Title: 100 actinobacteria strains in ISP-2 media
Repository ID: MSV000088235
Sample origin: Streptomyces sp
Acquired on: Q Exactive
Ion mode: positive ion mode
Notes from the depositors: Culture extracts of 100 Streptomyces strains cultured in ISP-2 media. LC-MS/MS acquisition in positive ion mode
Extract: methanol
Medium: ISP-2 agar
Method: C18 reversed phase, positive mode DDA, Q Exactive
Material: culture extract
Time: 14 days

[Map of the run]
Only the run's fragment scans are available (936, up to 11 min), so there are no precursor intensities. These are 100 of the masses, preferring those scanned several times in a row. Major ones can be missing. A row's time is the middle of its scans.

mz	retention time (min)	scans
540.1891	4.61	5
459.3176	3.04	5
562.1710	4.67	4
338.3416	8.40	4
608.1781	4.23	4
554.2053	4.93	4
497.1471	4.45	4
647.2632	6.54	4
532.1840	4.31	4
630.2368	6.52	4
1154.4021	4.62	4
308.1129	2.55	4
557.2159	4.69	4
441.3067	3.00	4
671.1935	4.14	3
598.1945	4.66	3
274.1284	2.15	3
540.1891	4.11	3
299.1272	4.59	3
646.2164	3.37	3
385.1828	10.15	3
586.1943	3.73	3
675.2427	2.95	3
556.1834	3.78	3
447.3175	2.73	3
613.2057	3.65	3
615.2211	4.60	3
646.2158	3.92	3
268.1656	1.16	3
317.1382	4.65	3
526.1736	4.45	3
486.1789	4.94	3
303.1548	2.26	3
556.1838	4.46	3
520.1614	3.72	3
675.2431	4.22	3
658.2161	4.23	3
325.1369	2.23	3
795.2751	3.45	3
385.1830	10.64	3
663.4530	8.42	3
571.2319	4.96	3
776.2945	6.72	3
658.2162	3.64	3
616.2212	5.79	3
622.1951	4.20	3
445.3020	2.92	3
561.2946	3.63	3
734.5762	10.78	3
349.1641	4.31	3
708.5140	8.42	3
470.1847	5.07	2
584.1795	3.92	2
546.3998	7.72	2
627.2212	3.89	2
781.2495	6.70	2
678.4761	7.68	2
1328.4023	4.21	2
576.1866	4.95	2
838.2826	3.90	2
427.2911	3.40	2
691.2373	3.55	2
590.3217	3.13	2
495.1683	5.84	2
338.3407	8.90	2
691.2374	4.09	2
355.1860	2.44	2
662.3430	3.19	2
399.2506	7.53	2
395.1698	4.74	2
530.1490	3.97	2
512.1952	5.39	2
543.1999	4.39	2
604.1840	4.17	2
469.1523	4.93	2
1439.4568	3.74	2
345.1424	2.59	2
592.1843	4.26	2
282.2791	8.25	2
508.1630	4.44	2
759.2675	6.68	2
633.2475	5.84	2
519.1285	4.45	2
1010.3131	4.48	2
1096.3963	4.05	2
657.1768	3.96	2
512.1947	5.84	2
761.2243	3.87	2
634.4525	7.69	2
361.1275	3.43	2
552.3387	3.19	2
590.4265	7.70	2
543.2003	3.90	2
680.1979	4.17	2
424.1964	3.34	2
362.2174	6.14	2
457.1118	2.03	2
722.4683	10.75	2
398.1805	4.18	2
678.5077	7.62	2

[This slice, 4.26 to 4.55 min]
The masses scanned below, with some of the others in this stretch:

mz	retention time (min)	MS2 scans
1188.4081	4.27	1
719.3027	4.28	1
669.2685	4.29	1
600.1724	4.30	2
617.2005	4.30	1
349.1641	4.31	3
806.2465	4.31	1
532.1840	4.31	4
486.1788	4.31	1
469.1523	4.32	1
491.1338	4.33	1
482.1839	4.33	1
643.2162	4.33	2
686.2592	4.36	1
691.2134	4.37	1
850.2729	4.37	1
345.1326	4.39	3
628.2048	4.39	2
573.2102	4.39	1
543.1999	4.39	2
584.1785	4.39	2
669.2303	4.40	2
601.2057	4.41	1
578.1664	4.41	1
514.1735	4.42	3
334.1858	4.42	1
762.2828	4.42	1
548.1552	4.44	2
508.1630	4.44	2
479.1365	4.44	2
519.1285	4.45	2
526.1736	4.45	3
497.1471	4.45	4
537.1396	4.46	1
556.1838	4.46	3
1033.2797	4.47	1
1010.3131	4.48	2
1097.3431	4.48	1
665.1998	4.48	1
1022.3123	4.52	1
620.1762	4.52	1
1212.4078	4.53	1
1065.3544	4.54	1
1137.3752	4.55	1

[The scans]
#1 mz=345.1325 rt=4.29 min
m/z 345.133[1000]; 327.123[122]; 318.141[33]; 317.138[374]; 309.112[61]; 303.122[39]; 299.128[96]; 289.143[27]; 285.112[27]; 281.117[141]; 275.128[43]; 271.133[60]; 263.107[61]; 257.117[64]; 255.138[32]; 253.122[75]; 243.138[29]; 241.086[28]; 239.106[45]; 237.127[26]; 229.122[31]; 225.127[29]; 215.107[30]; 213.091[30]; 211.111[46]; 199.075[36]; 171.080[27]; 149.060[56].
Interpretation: The ion is C19H21O6+. Confidence 1.00.
Peaks: 327.123 C19H19O5+ (loss of H2O) | 309.112 C19H17O4+ (loss of 2 H2O) | 303.122 C17H19O5+ (loss of C2H2O) | 299.128 C18H19O4+ (loss of CH2O2) | 289.143 C17H21O4+ (loss of C2O2) | 285.112 C17H17O4+ (loss of C2H4O2) | 281.117 C18H17O3+ (loss of CH2O2 + H2O) | 275.128 C16H19O4+ (loss of C3H2O2) | 271.133 C17H19O3+ (loss of C2H2O3) | 263.107 C18H15O2+ | 257.117 C16H17O3+ (loss of C3H4O3) | 255.138 C17H19O2+ (loss of C2H2O4) | 253.122 C17H17O2+ (loss of C2H4O4) | 243.138 C16H19O2+ | 241.086 C15H13O3+ | 239.106 C16H15O2+ | 237.127 C17H17O+ | 229.122 C15H17O2+ | 225.127 C16H17O+ | 215.107 C14H15O2+ | 213.091 C14H13O2+ | 211.111 C15H15O+ | 199.075 C13H11O2+ | 171.080 C12H11O+ | 149.060 C9H9O2+

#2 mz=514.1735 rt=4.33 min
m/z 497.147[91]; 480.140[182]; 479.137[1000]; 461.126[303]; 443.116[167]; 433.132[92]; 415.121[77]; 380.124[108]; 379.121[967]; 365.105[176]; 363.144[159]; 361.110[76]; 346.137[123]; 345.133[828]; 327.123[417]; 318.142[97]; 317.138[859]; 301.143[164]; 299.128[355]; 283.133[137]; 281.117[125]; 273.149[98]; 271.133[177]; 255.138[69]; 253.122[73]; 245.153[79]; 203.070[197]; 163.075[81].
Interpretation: Likely metal adduct ion. Confidence 0.59.

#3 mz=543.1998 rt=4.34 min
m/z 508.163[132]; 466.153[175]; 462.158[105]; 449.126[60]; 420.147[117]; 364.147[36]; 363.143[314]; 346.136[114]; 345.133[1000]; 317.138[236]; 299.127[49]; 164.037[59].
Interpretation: Ion C24H35N2O10S+, likely [M+NH4]+ of C24H31NO10S; structure open. Confidence 0.99. Class: Carboxylic acids and derivatives.
Peaks: 508.163 C24H30NO9S+ (loss of H2O + NH3) | 466.153 C22H28NO8S+ (loss of C2H7NO2) | 462.158 C23H28NO7S+ | 449.126 C22H25O8S+ | 420.147 C21H26NO6S+ | 164.037 C5H10NO3S+

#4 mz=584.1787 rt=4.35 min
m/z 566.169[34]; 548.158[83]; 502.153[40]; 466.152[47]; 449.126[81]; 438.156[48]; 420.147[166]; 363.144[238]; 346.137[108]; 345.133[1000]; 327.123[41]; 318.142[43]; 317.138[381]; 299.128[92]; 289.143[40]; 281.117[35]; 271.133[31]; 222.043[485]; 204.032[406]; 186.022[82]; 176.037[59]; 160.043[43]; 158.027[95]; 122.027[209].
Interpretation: Ranked ion formulas (unconfirmed): C26H34NO12S+, score 0.16.

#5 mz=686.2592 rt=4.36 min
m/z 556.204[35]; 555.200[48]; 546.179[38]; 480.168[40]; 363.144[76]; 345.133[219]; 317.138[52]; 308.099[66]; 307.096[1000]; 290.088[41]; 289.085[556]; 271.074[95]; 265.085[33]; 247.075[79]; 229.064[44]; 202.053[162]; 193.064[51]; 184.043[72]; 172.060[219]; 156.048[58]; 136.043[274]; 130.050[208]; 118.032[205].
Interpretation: Ranked ion formulas (unconfirmed): C39H44NO6S2+, score 0.18. Fragments with one fitting formula: 130.050 C5H8NO3+.

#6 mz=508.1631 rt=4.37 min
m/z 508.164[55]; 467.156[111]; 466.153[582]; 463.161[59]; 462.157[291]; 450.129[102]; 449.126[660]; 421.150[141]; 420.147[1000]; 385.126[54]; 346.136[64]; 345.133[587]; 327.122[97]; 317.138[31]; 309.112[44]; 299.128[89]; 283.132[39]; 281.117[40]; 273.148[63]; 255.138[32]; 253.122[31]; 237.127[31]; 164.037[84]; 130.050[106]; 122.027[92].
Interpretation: Appears at about the same time as scan 3, and the two masses fit one molecule, C24H31NO10S, as [M+NH4]+ there and [M+H-H2O]+ here. Going by this scan only: Mass differences fit C2H2O to 466.153, CH2O2 to 462.157. Fragments with one fitting formula: 130.050 C5H8NO3+.

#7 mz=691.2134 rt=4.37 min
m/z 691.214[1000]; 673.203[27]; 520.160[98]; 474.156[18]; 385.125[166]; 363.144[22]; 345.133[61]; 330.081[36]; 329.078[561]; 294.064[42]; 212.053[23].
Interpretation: Ranked ion formulas (unconfirmed): C35H35N2O13+, score 0.32.

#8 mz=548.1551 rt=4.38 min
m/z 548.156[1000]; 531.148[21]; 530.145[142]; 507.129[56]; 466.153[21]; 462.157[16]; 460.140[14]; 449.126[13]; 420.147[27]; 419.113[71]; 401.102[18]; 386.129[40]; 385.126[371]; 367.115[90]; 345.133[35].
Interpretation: Comes out with scan 3, and the two masses fit one molecule, C24H31NO10S, as [M+NH4]+ there and [M+Na]+ here. That would make the ion C24H31NNaO10S+.
Peaks: 548.156 C24H31NNaO10S+ (precursor) | 530.145 C24H29NNaO9S+ (loss of H2O) | 507.129 C22H28NaO10S+ (loss of C2H3N) | 466.153 C22H28NO8S+ (loss of C2H3NaO2) | 462.157 C21H29NNaO7S+ (loss of C3H2O3) | 419.113 C19H24NaO7S+ | 401.102 C19H22NaO6S+ | 385.126 C19H22NaO7+ | 367.115 C19H20NaO6+

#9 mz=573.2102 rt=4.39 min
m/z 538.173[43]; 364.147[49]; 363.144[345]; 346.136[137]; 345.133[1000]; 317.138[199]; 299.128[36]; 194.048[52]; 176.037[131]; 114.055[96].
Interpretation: Ranked ion formulas (unconfirmed): C25H37N2O11S+, score 0.17. Fragments with one fitting formula: 114.055 C5H8NO2+.

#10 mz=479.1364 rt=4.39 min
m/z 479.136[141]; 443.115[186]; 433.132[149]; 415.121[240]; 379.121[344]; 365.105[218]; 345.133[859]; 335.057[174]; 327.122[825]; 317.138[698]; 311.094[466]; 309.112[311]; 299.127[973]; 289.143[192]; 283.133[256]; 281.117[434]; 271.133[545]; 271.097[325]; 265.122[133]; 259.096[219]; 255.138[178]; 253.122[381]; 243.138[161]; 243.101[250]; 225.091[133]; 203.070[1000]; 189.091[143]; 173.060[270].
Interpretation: Likely calcium adduct ion: CaC17H31N2O9S+. Confidence 0.57.

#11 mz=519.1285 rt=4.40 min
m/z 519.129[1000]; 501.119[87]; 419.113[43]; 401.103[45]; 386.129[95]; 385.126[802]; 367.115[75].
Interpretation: Ion C23H28NaO10S+, likely [M+Na]+ of C23H28O10S; structure open. This ion alone may not settle the call. Confidence 0.77.
Peaks: 519.129 C23H28NaO10S+ (precursor) | 501.119 C23H26NaO9S+ (loss of H2O) | 419.113 C19H24NaO7S+ | 401.103 C19H22NaO6S+ | 385.126 C19H22NaO7+ | 367.115 C19H20NaO6+

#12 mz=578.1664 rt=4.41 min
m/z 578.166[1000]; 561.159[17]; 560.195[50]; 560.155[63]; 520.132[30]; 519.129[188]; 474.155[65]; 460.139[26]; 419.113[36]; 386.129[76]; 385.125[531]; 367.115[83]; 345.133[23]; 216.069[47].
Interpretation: Mass differences fit H2O to 560.155.

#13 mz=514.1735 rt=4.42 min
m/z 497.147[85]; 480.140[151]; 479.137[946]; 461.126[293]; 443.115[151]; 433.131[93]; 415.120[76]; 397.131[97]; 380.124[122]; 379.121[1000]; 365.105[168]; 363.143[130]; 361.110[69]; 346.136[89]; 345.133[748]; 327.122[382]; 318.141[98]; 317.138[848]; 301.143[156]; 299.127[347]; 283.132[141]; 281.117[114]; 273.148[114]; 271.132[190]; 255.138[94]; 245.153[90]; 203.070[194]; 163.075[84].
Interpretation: Likely metal adduct ion. Confidence 0.59.

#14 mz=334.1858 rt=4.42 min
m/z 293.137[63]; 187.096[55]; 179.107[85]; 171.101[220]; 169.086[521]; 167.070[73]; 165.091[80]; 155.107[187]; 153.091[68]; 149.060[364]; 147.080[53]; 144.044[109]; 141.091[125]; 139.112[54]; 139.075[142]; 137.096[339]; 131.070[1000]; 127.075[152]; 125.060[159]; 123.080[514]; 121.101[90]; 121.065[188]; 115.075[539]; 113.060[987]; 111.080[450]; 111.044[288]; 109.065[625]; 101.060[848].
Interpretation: Ion C15H28NO7+, likely [M+NH4]+ of C15H24O7; structure open. Confidence 0.87.
Peaks: 187.096 C9H15O4+ | 179.107 C11H15O2+ | 171.101 C9H15O3+ | 169.086 C9H13O3+ | 167.070 C9H11O3+ | 165.091 C10H13O2+ | 155.107 C9H15O2+ | 153.091 C9H13O2+ | 149.060 C9H9O2+ | 147.080 C10H11O+ | 141.091 C8H13O2+ | 139.112 C9H15O+ | 139.075 C8H11O2+ | 137.096 C9H13O+ | 131.070 C6H11O3+ | 127.075 C7H11O2+ | 125.060 C7H9O2+ | 123.080 C8H11O+ | 121.101 C9H13+ | 121.065 C8H9O+ | 115.075 C6H11O2+ | 113.060 C6H9O2+ | 111.080 C7H11O+ | 111.044 C6H7O2+ | 109.065 C7H9O+ | 101.060 C5H9O2+

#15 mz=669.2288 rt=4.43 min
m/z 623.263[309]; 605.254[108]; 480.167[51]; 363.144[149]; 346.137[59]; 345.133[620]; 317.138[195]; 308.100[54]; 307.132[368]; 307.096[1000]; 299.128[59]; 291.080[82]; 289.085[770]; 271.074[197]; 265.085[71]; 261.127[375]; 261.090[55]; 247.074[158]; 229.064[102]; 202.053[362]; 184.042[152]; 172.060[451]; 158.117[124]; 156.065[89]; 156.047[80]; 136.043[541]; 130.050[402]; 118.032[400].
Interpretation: The ion is best explained as C23H46N2O16PS+.
Peaks: 480.167 C16H35NO11PS+ | 202.053 C8H12NO3S+ | 184.042 C8H10NO2S+ | 172.060 C7H10NO4+ | 158.117 C8H16NO2+ | 156.065 C7H10NO3+ | 156.047 C7H10NOS+ | 136.043 C4H10NO2S+ | 130.050 C5H8NO3+ | 118.032 C4H8NOS+

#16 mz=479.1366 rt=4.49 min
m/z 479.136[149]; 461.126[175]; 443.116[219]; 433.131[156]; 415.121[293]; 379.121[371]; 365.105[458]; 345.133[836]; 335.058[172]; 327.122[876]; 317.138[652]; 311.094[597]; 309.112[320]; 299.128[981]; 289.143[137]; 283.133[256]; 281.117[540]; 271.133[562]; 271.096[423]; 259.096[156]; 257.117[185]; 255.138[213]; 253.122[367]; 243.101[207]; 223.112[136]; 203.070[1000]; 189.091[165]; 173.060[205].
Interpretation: Likely calcium adduct ion: CaC17H31N2O9S+. Confidence 0.57.

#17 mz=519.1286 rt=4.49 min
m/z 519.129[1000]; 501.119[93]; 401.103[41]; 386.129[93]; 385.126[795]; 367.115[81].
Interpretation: Ion C23H28NaO10S+, likely [M+Na]+ of C23H28O10S; structure open. This ion alone may not settle the call. Confidence 0.77.
Peaks: 519.129 C23H28NaO10S+ (precursor) | 501.119 C23H26NaO9S+ (loss of H2O) | 401.103 C19H22NaO6S+ | 385.126 C19H22NaO7+ | 367.115 C19H20NaO6+

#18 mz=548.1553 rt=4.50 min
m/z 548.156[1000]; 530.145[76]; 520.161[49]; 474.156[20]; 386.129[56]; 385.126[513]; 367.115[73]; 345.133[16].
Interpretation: Elutes with scan 3, and the two masses fit one molecule, C24H31NO10S, as [M+NH4]+ there and [M+Na]+ here. That would make the ion C24H31NNaO10S+.
Peaks: 548.156 C24H31NNaO10S+ (precursor) | 530.145 C24H29NNaO9S+ (loss of H2O) | 520.161 C23H31NNaO9S+ (loss of CO) | 385.126 C19H22NaO7+ | 367.115 C19H20NaO6+

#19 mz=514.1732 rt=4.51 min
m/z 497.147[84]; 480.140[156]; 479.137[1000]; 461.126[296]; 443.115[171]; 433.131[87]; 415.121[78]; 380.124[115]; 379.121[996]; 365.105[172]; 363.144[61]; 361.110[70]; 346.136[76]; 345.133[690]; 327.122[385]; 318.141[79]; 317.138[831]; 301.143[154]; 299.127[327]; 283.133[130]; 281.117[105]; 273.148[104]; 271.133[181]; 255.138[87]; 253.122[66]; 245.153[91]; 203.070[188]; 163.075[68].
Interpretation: Likely metal adduct ion. Confidence 0.59.

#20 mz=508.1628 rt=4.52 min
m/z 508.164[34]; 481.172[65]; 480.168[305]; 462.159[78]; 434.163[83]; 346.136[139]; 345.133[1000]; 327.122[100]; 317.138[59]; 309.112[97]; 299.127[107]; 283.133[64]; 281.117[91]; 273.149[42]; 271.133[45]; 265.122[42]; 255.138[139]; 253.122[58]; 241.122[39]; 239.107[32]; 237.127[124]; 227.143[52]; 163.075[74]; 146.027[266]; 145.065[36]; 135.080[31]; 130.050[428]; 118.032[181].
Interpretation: Elutes with scan 3, and the two masses fit one molecule, C24H31NO10S, as [M+NH4]+ there and [M+H-H2O]+ here. That would make the ion C24H30NO9S+.
Peaks: 508.164 C24H30NO9S+ (precursor) | 480.168 C23H30NO8S+ (loss of CO) | 462.159 C23H28NO7S+ (loss of CH2O2) | 434.163 C22H28NO6S+ (loss of C2H2O3) | 327.122 C19H19O5+ | 309.112 C19H17O4+ | 299.127 C18H19O4+ | 283.133 C18H19O3+ | 281.117 C18H17O3+ | 273.149 C17H21O3+ | 271.133 C17H19O3+ | 265.122 C18H17O2+ | 255.138 C17H19O2+ | 253.122 C17H17O2+ | 237.127 C17H17O+ | 227.143 C16H19O+ | 163.075 C10H11O2+ | 146.027 C5H8NO2S+ | 130.050 C5H8NO3+ | 118.032 C4H8NOS+

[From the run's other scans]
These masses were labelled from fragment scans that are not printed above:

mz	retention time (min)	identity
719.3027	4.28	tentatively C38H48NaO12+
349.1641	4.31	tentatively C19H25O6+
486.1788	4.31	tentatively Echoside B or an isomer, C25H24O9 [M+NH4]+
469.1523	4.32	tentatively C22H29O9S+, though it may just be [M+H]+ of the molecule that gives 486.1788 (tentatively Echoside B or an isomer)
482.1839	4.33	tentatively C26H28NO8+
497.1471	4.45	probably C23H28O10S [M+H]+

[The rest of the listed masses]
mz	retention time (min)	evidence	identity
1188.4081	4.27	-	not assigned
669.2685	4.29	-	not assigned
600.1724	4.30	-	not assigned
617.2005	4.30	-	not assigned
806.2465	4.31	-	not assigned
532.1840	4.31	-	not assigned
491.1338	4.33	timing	probably [M+Na]+ of the molecule that gives 486.1788 (tentatively Echoside B or an isomer)
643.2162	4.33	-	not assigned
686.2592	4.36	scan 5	not assigned
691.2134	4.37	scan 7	not assigned
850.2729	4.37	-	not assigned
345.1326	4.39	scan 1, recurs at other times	C19H21O6+ (perhaps background, or a peak's tail)
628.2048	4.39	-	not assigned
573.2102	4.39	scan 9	not assigned
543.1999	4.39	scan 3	probably C24H31NO10S [M+NH4]+
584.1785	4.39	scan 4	not assigned
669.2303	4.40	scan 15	C23H46N2O16PS+
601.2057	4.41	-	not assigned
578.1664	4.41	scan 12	not assigned
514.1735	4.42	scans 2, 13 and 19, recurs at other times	probably a metal adduct ion (perhaps background, or a peak's tail)
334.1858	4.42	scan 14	probably C15H24O7 [M+NH4]+
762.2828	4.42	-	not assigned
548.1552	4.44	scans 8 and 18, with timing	probably [M+Na]+ of the molecule that gives 543.1999 (C24H31NO10S)
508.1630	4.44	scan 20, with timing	probably [M+H-H2O]+ of the molecule that gives 543.1999 (C24H31NO10S)
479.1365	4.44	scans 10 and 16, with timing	probably [M+H-H2O]+ of the molecule that gives 497.1471 (C23H28O10S)
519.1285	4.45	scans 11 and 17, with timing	probably [M+Na]+ of the molecule that gives 497.1471 (C23H28O10S)
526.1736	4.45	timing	probably [M+H]+ of the molecule that gives 543.1999 (C24H31NO10S)
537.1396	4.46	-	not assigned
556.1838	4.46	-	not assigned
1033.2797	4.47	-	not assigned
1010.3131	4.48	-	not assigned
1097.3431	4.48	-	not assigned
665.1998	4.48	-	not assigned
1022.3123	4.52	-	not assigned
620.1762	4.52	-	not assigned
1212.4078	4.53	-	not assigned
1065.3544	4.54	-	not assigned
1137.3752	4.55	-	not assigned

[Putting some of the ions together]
- At 4.31 min, 2 masses probably come from one molecule, tentatively Echoside B or an isomer (C25H24O9): 486.1788 [M+NH4]+ and 491.1338 [M+Na]+.
- At 4.39 min, 4 masses probably come from one molecule, C24H31NO10S: 543.1999 [M+NH4]+, 526.1736 [M+H]+, 548.1552 [M+Na]+ and 508.1630 [M+H-H2O]+.
- At 4.45 min, 3 masses probably come from one molecule, C23H28O10S: 497.1471 [M+H]+, 519.1285 [M+Na]+ and 479.1365 [M+H-H2O]+.